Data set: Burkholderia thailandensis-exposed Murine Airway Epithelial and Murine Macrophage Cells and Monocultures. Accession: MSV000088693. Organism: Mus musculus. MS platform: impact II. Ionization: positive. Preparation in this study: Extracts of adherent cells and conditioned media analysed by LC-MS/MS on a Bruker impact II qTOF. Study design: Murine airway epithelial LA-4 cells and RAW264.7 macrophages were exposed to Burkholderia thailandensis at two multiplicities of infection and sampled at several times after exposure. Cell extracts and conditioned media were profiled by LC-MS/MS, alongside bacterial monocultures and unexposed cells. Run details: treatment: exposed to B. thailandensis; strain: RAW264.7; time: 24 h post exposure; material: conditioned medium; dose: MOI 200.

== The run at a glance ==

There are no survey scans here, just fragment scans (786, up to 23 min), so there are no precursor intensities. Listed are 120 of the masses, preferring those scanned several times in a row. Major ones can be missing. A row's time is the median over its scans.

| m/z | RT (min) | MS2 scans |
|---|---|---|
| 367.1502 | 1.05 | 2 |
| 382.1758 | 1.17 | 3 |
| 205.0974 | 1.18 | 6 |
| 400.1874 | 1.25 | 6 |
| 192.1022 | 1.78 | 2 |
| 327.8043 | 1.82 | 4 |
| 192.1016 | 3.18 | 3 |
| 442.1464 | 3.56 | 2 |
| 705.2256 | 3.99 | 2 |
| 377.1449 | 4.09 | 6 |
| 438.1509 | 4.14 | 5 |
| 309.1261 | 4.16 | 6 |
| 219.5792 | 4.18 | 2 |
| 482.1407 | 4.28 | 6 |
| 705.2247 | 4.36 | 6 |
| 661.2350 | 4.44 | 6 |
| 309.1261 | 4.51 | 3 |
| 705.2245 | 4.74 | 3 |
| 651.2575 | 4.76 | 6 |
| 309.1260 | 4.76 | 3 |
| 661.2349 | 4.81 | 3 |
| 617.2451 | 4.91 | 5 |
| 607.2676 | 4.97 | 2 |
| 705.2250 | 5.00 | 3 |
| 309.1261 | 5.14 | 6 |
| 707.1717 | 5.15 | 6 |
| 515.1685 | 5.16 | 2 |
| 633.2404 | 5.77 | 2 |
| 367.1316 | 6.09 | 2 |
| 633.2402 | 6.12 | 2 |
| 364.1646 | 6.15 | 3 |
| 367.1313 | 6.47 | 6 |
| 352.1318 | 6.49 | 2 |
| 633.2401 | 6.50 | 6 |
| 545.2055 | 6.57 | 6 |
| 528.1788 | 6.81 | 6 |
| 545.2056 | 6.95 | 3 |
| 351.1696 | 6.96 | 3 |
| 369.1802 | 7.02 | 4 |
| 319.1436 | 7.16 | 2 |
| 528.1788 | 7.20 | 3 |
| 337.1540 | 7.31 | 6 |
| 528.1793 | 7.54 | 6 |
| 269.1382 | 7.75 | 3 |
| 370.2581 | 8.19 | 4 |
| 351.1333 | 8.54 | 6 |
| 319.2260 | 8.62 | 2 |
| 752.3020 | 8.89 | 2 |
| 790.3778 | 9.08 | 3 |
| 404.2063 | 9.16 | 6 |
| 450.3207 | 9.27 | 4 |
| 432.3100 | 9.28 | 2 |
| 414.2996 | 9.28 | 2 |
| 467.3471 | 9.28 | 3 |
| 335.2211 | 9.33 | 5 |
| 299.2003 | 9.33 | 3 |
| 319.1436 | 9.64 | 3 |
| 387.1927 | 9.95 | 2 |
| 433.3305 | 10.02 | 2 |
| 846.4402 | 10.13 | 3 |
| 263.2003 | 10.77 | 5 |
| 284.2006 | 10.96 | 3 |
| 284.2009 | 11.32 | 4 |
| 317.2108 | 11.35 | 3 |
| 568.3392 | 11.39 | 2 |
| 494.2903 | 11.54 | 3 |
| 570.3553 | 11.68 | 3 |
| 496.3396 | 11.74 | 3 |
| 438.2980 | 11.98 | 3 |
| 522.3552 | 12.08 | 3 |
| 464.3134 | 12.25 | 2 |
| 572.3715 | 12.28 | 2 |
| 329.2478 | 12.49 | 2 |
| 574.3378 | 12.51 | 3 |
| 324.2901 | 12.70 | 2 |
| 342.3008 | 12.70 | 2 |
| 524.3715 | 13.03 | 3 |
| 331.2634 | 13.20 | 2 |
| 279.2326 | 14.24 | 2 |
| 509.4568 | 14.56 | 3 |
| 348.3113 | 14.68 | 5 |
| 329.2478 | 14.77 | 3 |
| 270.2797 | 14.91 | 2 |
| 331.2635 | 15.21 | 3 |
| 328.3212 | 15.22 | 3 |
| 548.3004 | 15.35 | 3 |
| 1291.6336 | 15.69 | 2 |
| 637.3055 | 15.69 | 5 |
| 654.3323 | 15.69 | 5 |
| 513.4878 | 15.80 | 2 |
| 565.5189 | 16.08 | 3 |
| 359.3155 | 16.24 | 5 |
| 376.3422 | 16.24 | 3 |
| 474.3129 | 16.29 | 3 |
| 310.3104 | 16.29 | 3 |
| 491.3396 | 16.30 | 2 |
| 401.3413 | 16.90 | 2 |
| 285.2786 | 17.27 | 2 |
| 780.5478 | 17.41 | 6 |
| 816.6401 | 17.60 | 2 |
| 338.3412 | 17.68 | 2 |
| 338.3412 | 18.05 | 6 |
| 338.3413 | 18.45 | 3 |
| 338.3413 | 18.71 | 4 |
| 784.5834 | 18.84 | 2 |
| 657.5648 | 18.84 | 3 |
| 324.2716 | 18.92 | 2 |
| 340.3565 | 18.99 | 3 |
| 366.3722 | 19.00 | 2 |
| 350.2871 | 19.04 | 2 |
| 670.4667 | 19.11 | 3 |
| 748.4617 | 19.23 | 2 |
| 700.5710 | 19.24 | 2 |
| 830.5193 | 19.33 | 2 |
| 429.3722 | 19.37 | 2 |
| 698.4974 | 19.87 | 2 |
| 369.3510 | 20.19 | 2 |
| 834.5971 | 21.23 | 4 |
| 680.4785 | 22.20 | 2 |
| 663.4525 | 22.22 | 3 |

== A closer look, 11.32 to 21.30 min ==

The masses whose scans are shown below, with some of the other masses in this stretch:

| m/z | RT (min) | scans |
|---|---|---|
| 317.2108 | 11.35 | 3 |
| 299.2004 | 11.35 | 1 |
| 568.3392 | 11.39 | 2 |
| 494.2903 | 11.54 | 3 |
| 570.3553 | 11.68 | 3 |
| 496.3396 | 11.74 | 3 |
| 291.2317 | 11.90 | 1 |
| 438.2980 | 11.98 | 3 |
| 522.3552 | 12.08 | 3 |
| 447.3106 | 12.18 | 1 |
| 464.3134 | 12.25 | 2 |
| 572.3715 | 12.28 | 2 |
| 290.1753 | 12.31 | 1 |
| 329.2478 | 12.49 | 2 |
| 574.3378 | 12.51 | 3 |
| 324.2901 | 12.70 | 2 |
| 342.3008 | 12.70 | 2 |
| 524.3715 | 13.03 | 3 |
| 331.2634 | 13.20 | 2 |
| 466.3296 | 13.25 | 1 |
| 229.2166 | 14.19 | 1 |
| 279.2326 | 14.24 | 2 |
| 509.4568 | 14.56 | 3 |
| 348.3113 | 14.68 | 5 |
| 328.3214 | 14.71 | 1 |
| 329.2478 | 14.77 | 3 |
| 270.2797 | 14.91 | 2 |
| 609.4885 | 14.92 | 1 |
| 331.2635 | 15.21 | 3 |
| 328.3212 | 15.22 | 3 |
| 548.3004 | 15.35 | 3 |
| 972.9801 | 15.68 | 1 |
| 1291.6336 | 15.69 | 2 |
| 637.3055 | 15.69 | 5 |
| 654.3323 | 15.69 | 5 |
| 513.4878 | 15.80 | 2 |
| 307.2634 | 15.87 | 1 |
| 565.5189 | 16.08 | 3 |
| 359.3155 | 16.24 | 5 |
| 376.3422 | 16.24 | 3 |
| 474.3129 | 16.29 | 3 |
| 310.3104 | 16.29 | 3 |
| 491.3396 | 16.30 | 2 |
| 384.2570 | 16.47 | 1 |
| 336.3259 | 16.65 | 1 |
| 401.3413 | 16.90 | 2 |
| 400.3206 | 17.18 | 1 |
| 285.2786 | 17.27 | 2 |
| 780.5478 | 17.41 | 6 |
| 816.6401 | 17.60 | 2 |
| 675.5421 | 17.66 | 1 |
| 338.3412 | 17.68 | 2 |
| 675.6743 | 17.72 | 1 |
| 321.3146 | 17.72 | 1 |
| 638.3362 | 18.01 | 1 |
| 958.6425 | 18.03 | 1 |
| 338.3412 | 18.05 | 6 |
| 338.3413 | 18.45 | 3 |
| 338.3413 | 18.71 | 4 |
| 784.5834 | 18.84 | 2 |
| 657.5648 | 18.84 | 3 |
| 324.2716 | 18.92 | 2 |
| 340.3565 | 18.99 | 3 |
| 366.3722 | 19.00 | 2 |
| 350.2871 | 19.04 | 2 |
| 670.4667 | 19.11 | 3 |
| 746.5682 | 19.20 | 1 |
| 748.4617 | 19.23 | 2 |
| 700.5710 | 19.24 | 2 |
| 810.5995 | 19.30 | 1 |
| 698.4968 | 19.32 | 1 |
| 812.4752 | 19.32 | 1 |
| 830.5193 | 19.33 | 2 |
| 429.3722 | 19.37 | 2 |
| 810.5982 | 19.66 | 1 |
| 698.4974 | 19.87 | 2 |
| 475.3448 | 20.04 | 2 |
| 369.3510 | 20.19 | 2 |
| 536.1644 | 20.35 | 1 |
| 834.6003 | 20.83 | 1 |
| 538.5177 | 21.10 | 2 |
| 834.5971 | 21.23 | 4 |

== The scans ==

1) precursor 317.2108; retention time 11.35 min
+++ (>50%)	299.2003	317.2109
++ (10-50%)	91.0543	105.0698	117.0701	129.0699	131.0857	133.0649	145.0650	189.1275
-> The ion is C20H29O3+. Confidence 1.00.
Annotated peaks: 317.2109: C20H29O3+ precursor; 299.2003: C20H27O2+ (loss of H2O); 189.1275: C13H17O+ (loss of C7H12O2); 145.0650: C10H9O+ (loss of C10H20O2); 133.0649: C9H9O+ (loss of C11H20O2); 131.0857: C10H11+ (loss of C10H18O3); 129.0699: C10H9+ (loss of C10H20O3); 117.0701: C9H9+; 105.0698: C8H9+; 91.0543: C7H7+

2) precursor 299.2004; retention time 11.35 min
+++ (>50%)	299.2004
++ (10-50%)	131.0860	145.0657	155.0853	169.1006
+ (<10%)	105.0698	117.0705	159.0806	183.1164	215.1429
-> The ion is C20H27O2+. A better scan would help confirm this. Confidence 0.98.
Annotated peaks: 299.2004: C20H27O2+ precursor; 215.1429: C15H19O+ (loss of C5H8O); 183.1164: C14H15+ (loss of C6H12O2); 169.1006: C13H13+ (loss of C7H14O2); 159.0806: C11H11O+ (loss of C9H16O); 155.0853: C12H11+ (loss of C8H16O2); 145.0657: C10H9O+ (loss of C10H18O); 131.0860: C10H11+ (loss of C10H16O2); 117.0705: C9H9+ (loss of C11H18O2); 105.0698: C8H9+ (loss of C12H18O2)

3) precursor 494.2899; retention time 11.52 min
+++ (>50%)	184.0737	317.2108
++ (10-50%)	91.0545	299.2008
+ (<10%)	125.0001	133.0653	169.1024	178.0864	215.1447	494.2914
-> Formula candidates: C30H40NO5+ 0.68. If right, neutral C30H39NO5, [M+H]+. Under C30H40NO5+: assigned ions: 317.2108 C20H29O3+, 299.2008 C20H27O2+, 215.1447 C15H19O+, 178.0864 C10H12NO2+, 169.1024 C13H13+, 133.0653 C9H9O+, 91.0545 C7H7+.

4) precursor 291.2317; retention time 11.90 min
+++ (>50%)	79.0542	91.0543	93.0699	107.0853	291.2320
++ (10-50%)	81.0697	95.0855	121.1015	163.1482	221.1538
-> The ion is C19H31O2+. Confidence 1.00.
Annotated peaks: 291.2320: C19H31O2+ precursor; 221.1538: C14H21O2+ (loss of C5H10); 163.1482: C12H19+ (loss of C7H12O2); 121.1015: C9H13+ (loss of C10H18O2); 107.0853: C8H11+ (loss of C11H20O2); 95.0855: C7H11+ (loss of C12H20O2); 93.0699: C7H9+ (loss of C12H22O2); 91.0543: C7H7+; 81.0697: C6H9+; 79.0542: C6H7+

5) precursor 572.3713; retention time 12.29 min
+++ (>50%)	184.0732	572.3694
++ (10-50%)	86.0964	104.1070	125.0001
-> [M+H]+ of LPC 22:4, C30H54NO7P. Confidence 0.96.
Annotated peaks: 572.3694: C30H55NO7P+ precursor; 184.0732: C5H15NO4P+; 125.0001: C2H6O4P+; 104.1070: C5H14NO+; 86.0964: C5H12N+

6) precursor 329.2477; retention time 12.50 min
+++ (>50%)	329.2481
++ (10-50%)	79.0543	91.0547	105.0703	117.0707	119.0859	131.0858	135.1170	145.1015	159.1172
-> The ion is C22H33O2+. A better scan would help confirm this. Confidence 0.93.
Annotated peaks: 329.2481: C22H33O2+ precursor; 159.1172: C12H15+ (loss of C10H18O2); 145.1015: C11H13+ (loss of C11H20O2); 135.1170: C10H15+ (loss of C12H18O2); 131.0858: C10H11+ (loss of C12H22O2); 119.0859: C9H11+; 117.0707: C9H9+; 105.0703: C8H9+; 91.0547: C7H7+; 79.0543: C6H7+

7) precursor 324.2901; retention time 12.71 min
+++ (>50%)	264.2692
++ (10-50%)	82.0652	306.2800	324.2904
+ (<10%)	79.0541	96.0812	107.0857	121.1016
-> The ion is C20H38NO2+. Confidence 1.00. Likely class: Sphingolipids.
Annotated peaks: 324.2904: C20H38NO2+ precursor; 306.2800: C20H36NO+ (loss of H2O); 264.2692: C18H34N+ (loss of C2H4O2); 96.0812: C6H10N+; 82.0652: C5H8N+

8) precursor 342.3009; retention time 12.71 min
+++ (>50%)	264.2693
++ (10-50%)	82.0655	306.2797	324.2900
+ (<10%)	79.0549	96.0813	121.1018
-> A weak lead: Cer 20:1;O2, C20H39NO3, [M+H]+. Confidence 0.60.
Annotated peaks: 324.2900: C20H38NO2+ (loss of H2O); 306.2797: C20H36NO+ (loss of 2 H2O); 264.2693: C18H34N+ (loss of C2H6O3); 96.0813: C6H10N+; 82.0655: C5H8N+

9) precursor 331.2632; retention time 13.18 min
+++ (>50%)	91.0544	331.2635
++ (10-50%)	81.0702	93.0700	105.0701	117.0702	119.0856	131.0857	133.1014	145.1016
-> Ion C22H35O2+, likely [M+H]+ of C22H34O2; structure open. Confidence 0.80. Likely class: Fatty Acyls.
Annotated peaks: 331.2635: C22H35O2+ precursor; 145.1016: C11H13+ (loss of C11H22O2); 133.1014: C10H13+ (loss of C12H22O2); 131.0857: C10H11+; 119.0856: C9H11+; 117.0702: C9H9+; 105.0701: C8H9+; 93.0700: C7H9+; 91.0544: C7H7+; 81.0702: C6H9+

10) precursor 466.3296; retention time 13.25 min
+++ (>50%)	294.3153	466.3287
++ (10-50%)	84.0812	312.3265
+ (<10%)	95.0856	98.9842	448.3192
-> Ion C23H49NO6P+, likely [M+H]+ of C23H48NO6P; structure open. Confidence 0.94.
Annotated peaks: 466.3287: C23H49NO6P+ precursor; 448.3192: C23H47NO5P+ (loss of H2O); 312.3265: C20H42NO+ (loss of C3H7O5P); 294.3153: C20H40N+ (loss of C3H9O6P); 98.9842: H4O4P+; 84.0812: C5H10N+

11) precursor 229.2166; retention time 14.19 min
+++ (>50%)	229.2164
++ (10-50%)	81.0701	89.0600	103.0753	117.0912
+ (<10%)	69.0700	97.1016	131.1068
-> Ion C14H29O2+, likely [M+H]+ of C14H28O2; structure open. Confidence 0.96. Likely class: Fatty Acyls.
Annotated peaks: 229.2164: C14H29O2+ precursor; 131.1068: C7H15O2+ (loss of C7H14); 117.0912: C6H13O2+ (loss of C8H16); 103.0753: C5H11O2+ (loss of C9H18); 97.1016: C7H13+ (loss of C7H16O2); 81.0701: C6H9+; 69.0700: C5H9+ (loss of C9H20O2)

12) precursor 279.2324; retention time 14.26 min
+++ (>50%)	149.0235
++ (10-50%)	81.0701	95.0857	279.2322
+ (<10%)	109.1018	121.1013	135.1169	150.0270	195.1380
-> The ion is C18H31O2+. Much of the strong signal is not assigned to this ion.

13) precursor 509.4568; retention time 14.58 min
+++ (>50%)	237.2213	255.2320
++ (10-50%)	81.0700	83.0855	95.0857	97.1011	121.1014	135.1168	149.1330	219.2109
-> The ion is C32H61O4+. Confidence 0.99.
Annotated peaks: 255.2320: C16H31O2+; 237.2213: C16H29O+; 219.2109: C16H27+; 149.1330: C11H17+; 135.1168: C10H15+; 121.1014: C9H13+; 97.1011: C7H13+; 95.0857: C7H11+; 83.0855: C6H11+; 81.0700: C6H9+

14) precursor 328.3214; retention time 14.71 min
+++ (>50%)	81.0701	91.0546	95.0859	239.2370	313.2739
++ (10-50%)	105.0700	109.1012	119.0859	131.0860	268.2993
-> Tentative composition C20H42NO2+. The call may need more than this one scan. Confidence 0.58.
Candidates for C20H41NO2 [M+H]+, with the chance of each: 23% carboxymethyl-hexadecyl-dimethylazanium, CCCCCCCCCCCCCCCC[N+](C)(C)CC(=O)[O-]; 77% none of these
Annotated peaks: 268.2993: C18H38N+ (loss of C2H4O2); 239.2370: C16H31O+ (loss of C4H11NO); 119.0859: C9H11+; 109.1012: C8H13+; 105.0700: C8H9+; 95.0859: C7H11+; 91.0546: C7H7+; 81.0701: C6H9+

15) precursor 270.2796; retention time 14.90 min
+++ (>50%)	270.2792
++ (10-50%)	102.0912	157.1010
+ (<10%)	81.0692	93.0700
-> Tentative composition C17H36NO+. Confidence 0.58.
Candidates for C17H35NO [M+H]+, with the chance of each: 22% Capsi-amide, CC(=O)NCCCCCCCCCCCCC(C)C; 78% none of these
Annotated peaks: 270.2792: C17H36NO+ precursor; 102.0912: C5H12NO+ (loss of C12H24); 93.0700: C7H9+; 81.0692: C6H9+

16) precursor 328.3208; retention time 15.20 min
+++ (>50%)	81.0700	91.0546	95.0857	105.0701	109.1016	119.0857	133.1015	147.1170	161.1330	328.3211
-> Tentative composition C20H42NO2+. The call may need more than this one scan. Confidence 0.70.
Annotated peaks: 328.3211: C20H42NO2+ precursor; 161.1330: C12H17+; 147.1170: C11H15+; 133.1015: C10H13+; 119.0857: C9H11+; 109.1016: C8H13+; 105.0701: C8H9+; 95.0857: C7H11+; 91.0546: C7H7+; 81.0700: C6H9+

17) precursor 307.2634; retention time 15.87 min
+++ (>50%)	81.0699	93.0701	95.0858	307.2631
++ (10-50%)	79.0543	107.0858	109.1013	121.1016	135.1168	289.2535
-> The ion is C20H35O2+. Confidence 1.00. Likely class: Fatty Acyls.
Annotated peaks: 307.2631: C20H35O2+ precursor; 289.2535: C20H33O+ (loss of H2O); 135.1168: C10H15+ (loss of C10H20O2); 121.1016: C9H13+ (loss of C11H22O2); 109.1013: C8H13+ (loss of C12H22O2); 107.0858: C8H11+; 95.0858: C7H11+; 93.0701: C7H9+; 81.0699: C6H9+; 79.0543: C6H7+

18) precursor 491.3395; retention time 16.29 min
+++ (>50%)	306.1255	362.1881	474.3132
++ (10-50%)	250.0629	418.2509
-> Tentative composition C28H48N2O3P+. This ion alone may not settle the call. Confidence 0.70.
Annotated peaks: 474.3132: C28H45NO3P+ (loss of NH3); 418.2509: C24H37NO3P+ (loss of C4H11N); 362.1881: C20H29NO3P+ (loss of C8H19N); 306.1255: C16H21NO3P+ (loss of C12H27N); 250.0629: C12H13NO3P+

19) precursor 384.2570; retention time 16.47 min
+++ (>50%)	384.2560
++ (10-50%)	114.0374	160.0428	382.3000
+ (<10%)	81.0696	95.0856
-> Small ions: 95.0856 C7H11+, 81.0696 C6H9+.

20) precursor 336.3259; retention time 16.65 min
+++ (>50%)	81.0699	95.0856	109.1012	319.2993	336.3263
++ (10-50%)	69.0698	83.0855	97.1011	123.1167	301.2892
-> Ion C22H42NO+, likely [M+H]+ of C22H41NO; structure open. Confidence 0.90.
Annotated peaks: 336.3263: C22H42NO+ precursor; 319.2993: C22H39O+ (loss of NH3); 301.2892: C22H37+ (loss of H2O + NH3); 123.1167: C9H15+; 109.1012: C8H13+; 97.1011: C7H13+; 95.0856: C7H11+; 83.0855: C6H11+; 81.0699: C6H9+; 69.0698: C5H9+

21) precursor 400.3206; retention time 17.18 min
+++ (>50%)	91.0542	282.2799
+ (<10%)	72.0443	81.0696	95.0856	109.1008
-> Formula C26H41NO2 ([M+H]+), rings plus double bonds: 7. No structure assigned.
Annotated peaks: 282.2799: C18H36NO+ (loss of C8H6O); 95.0856: C7H11+; 91.0542: C7H7+; 81.0696: C6H9+

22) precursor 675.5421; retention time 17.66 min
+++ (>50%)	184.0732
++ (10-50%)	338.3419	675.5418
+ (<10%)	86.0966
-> Ion C37H76N2O6P+, likely [M+H]+ of C37H75N2O6P; structure open. Confidence 0.96.
Annotated peaks: 675.5418: C37H76N2O6P+ precursor; 338.3419: C22H44NO+; 184.0732: C5H15NO4P+; 86.0966: C5H12N+

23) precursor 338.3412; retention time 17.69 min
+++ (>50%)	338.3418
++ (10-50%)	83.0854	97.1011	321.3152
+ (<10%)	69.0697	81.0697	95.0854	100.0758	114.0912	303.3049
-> The ion is C22H44NO+. Confidence 1.00. Likely class: Fatty Acyls.
Annotated peaks: 338.3418: C22H44NO+ precursor; 321.3152: C22H41O+ (loss of NH3); 303.3049: C22H39+ (loss of H2O + NH3); 114.0912: C6H12NO+; 100.0758: C5H10NO+; 97.1011: C7H13+; 95.0854: C7H11+; 83.0854: C6H11+; 81.0697: C6H9+; 69.0697: C5H9+

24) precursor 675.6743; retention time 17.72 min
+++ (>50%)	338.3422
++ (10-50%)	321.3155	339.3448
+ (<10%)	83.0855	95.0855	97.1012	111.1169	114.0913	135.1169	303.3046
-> The ion is C44H87N2O2+. Confidence 0.99.
Annotated peaks: 338.3422: C22H44NO+; 321.3155: C22H41O+; 303.3046: C22H39+; 135.1169: C10H15+; 114.0913: C6H12NO+; 111.1169: C8H15+; 97.1012: C7H13+; 95.0855: C7H11+; 83.0855: C6H11+

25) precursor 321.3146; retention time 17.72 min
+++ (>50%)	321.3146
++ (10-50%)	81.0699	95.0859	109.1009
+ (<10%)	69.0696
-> A weak lead: FOH 22:3, C22H40O, [M+H]+. Confidence 0.65.
Annotated peaks: 321.3146: C22H41O+ precursor; 109.1009: C8H13+; 95.0859: C7H11+; 81.0699: C6H9+; 69.0696: C5H9+

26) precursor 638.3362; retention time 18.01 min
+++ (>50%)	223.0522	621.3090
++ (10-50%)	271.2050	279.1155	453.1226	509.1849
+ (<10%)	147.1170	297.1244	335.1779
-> Tentative composition C33H54NO7P2+. Confidence 0.67.
Candidates for C33H50O7P2 [M+NH4]+, with the chance of each: 45% CC(C)(C)c1ccc(OP2OCC3(CO2)COP(=O)(Oc2ccc(C(C)(C)C)cc2C(C)(C)C)OC3)c(C(C)(C)C)c1; 55% none of these
Annotated peaks: 621.3090: C33H51O7P2+ (loss of NH3); 509.1849: C25H35O7P2+ (loss of C8H19N); 453.1226: C21H27O7P2+ (loss of C12H27N); 297.1244: C15H22O4P+; 271.2050: C19H27O+; 223.0522: C11H12O3P+

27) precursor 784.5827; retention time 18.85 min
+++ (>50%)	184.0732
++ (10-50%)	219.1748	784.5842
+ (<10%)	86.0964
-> Ion C44H83NO8P+, likely [M+H]+ of C44H82NO8P; structure open. Confidence 0.91. Likely class: Glycerophospholipids.
Annotated peaks: 784.5842: C44H83NO8P+ precursor; 219.1748: C15H23O+; 184.0732: C5H15NO4P+; 86.0964: C5H12N+

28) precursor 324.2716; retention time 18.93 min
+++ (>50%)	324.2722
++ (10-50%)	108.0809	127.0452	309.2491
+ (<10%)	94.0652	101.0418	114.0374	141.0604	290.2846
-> Precursor loses H2S to 290.2846. Formula candidates: C20H38NS+ 0.87. Under C20H38NS+: fragments: 290.2846 C20H36N+, 114.0374 C5H8NS+, 108.0809 C7H10N+, 101.0418 C5H9S+, 94.0652 C6H8N+.

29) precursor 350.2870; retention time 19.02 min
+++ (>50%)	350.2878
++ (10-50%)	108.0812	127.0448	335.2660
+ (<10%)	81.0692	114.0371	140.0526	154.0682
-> Small ions: 108.0812 C7H10N+, 81.0692 C6H9+. Formula candidates: C22H40NS+ 0.26.

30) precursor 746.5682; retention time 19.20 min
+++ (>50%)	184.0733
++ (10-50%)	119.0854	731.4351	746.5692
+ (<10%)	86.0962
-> Ion C41H81NO8P+, likely [M+H]+ of C41H80NO8P; structure open. Confidence 0.85. Likely class: Glycerophospholipids.
Annotated peaks: 746.5692: C41H81NO8P+ precursor; 184.0733: C5H15NO4P+; 119.0854: C9H11+; 86.0962: C5H12N+

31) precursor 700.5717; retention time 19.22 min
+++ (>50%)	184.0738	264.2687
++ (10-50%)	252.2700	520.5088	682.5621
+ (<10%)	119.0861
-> Lipid: HexCer 18:1;O2/16:0 (C40H77NO8, [M+H]+).
Annotated peaks: 682.5621: C40H76NO7+ (loss of H2O); 520.5088: C34H66NO2+ (loss of C6H12O6); 264.2687: C18H34N+; 252.2700: C17H34N+

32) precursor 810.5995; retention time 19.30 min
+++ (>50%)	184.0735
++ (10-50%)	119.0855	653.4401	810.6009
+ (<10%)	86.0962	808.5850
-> Level 3: PC 38:4 | C46H84NO8P | [M+H]+.
Annotated peaks: 810.6009: C46H85NO8P+ precursor; 653.4401: C36H64NO7P+•; 184.0735: C5H15NO4P+; 119.0855: C9H11+

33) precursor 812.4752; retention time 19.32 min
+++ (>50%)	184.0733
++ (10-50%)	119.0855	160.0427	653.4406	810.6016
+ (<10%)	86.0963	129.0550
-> Small ions: 119.0855 C9H11+, 86.0963 C5H12N+.

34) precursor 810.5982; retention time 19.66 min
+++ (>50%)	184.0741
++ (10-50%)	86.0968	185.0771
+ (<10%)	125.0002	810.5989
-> phosphatidylcholine; PC 38:4; C46H84NO8P; [M+H]+.
Annotated peaks: 810.5989: C46H85NO8P+ precursor; 184.0741: C5H15NO4P+; 125.0002: C2H6O4P+; 86.0968: C5H12N+

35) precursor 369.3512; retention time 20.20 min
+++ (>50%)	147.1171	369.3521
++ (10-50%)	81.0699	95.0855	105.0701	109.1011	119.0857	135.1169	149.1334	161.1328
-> The ion is C27H45+. Confidence 1.00.
Annotated peaks: 369.3521: C27H45+ precursor; 161.1328: C12H17+; 149.1334: C11H17+; 147.1171: C11H15+; 135.1169: C10H15+; 119.0857: C9H11+; 109.1011: C8H13+; 105.0701: C8H9+; 95.0855: C7H11+; 81.0699: C6H9+

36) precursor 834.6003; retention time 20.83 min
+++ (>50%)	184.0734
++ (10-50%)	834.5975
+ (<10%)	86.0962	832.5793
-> Ion C48H85NO8P+, likely [M+H]+ of C48H84NO8P; structure open. Confidence 0.91.
Annotated peaks: 834.5975: C48H85NO8P+ precursor; 184.0734: C5H15NO4P+; 86.0962: C5H12N+

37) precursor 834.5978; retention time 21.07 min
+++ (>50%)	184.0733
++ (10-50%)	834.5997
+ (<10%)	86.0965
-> [M+H]+ of PC 40:6, C48H84NO8P. Confidence 0.95.
Annotated peaks: 834.5997: C48H85NO8P+ precursor; 184.0733: C5H15NO4P+; 86.0965: C5H12N+

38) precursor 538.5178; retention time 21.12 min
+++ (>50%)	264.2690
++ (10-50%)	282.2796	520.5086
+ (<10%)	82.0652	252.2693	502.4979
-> Cer 18:1;O2/16:0, C34H67NO3, [M+H]+; ceramide by its class-specific fragments.
Annotated peaks: 520.5086: C34H66NO2+ (loss of H2O); 282.2796: C18H36NO+; 264.2690: C18H34N+; 252.2693: C17H34N+

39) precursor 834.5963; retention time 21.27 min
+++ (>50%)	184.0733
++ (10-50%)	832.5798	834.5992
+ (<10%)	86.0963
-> Ion C48H85NO8P+, likely [M+H]+ of C48H84NO8P; structure open. Confidence 0.82. Likely class: Glycerophospholipids.
Annotated peaks: 834.5992: C48H85NO8P+ precursor; 184.0733: C5H15NO4P+; 86.0963: C5H12N+

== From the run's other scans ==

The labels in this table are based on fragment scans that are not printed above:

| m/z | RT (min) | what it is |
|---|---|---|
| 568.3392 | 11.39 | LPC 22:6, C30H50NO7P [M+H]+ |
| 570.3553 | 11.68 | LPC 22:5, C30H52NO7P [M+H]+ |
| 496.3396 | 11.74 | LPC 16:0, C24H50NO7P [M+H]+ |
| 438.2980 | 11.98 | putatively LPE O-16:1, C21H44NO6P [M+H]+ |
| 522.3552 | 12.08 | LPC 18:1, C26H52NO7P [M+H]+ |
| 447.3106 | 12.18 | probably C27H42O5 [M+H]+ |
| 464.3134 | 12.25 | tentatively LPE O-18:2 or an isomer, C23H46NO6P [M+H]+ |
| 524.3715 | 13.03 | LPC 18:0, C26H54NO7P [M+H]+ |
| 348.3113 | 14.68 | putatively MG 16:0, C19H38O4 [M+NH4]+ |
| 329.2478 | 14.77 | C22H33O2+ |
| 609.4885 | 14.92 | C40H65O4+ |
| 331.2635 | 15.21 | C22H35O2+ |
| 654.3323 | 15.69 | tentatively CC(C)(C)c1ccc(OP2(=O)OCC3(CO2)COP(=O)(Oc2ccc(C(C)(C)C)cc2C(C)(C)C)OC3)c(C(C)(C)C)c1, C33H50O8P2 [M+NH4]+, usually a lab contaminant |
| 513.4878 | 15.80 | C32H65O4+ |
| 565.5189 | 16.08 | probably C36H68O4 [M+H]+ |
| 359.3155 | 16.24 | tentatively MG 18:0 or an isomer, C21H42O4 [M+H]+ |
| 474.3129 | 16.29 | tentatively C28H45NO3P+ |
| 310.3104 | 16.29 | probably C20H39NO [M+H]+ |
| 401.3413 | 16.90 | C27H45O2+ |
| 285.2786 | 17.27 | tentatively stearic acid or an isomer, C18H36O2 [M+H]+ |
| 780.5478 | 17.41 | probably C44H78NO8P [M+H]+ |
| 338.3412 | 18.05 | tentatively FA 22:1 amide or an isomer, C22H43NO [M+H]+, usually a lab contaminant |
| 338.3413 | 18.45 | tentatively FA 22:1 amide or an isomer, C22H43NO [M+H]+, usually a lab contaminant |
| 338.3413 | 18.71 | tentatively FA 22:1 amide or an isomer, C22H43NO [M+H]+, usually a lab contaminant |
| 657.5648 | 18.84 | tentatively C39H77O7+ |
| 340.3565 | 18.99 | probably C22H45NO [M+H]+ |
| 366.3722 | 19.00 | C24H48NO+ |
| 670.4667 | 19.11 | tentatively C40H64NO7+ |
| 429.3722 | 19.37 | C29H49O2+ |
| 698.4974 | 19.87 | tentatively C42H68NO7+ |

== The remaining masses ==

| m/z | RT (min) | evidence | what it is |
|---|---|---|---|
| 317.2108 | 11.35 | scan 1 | C20H29O3+ |
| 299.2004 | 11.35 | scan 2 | probably C20H27O2+ |
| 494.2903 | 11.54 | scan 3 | no label |
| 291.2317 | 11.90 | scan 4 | C19H31O2+ |
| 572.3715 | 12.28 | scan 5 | LPC 22:4, C30H54NO7P [M+H]+ |
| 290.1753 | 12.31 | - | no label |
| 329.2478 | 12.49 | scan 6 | probably C22H33O2+ |
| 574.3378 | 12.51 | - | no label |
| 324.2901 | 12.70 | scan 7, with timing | probably [M+H-H2O]+ of the molecule that gives 342.3008 (tentatively Cer 20:1;O2) |
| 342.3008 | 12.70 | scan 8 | tentatively Cer 20:1;O2, C20H39NO3 [M+H]+ |
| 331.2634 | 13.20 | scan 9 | probably C22H34O2 [M+H]+ |
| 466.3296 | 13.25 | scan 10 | probably C23H48NO6P [M+H]+ |
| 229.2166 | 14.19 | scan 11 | probably C14H28O2 [M+H]+ |
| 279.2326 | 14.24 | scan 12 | probably C18H31O2+ (the spectrum may be mixed) |
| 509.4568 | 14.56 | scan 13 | C32H61O4+ |
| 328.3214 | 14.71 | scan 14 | tentatively C20H42NO2+ |
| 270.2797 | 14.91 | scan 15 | tentatively C17H36NO+ |
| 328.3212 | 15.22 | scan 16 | tentatively C20H42NO2+ |
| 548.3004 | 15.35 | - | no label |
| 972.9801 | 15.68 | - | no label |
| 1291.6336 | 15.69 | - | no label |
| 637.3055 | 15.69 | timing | probably [M+H]+ of the molecule that gives 654.3323 (C33H50O8P2), usually a lab contaminant |
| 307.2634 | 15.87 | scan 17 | C20H35O2+ |
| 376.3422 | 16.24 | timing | probably [M+NH4]+ of the molecule that gives 359.3155 (tentatively MG 18:0 or an isomer) |
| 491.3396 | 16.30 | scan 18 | tentatively C28H48N2O3P+ |
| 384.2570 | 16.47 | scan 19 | no label |
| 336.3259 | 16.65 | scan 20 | probably C22H41NO [M+H]+ |
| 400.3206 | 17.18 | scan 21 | probably C26H41NO2 [M+H]+ |
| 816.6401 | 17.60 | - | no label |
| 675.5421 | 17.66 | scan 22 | probably C37H75N2O6P [M+H]+ |
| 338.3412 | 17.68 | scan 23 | C22H44NO+ |
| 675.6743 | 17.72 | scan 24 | C44H87N2O2+ |
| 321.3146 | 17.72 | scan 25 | tentatively FOH 22:3, C22H40O [M+H]+ |
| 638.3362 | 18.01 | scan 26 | tentatively C33H54NO7P2+ |
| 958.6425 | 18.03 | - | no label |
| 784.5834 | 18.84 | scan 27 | probably C44H82NO8P [M+H]+ |
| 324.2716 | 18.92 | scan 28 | no label |
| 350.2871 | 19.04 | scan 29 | no label |
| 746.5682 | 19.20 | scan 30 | probably C41H80NO8P [M+H]+ |
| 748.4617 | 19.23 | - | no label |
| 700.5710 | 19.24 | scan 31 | HexCer 18:1;O2/16:0, C40H77NO8 [M+H]+ |
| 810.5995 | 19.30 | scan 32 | PC 38:4, C46H84NO8P [M+H]+ |
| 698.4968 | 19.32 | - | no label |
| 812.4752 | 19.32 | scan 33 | no label |
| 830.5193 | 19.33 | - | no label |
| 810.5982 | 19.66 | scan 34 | PC 38:4, C46H84NO8P [M+H]+ |
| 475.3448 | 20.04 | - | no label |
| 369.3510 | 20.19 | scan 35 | C27H45+ |
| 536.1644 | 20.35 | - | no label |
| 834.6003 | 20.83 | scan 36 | probably C48H84NO8P [M+H]+ |
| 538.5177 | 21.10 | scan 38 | Cer 18:1;O2/16:0, C34H67NO3 [M+H]+ |
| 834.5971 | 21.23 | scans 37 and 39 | PC 40:6, C48H84NO8P [M+H]+ |

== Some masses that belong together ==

- At 12.70 min, 2 masses probably come from one molecule, tentatively Cer 20:1;O2 (C20H39NO3): 342.3008 [M+H]+ and 324.2901 [M+H-H2O]+.
- At 15.69 min, 2 masses probably come from one molecule, tentatively CC(C)(C)c1ccc(OP2(=O)OCC3(CO2)COP(=O)(Oc2ccc(C(C)(C)C)cc2C(C)(C)C)OC3)c(C(C)(C)C)c1 (C33H50O8P2), usually a lab contaminant: 654.3323 [M+NH4]+ and 637.3055 [M+H]+.
- At 16.24 min, 2 masses probably come from one molecule, tentatively MG 18:0 or an isomer (C21H42O4): 359.3155 [M+H]+ and 376.3422 [M+NH4]+.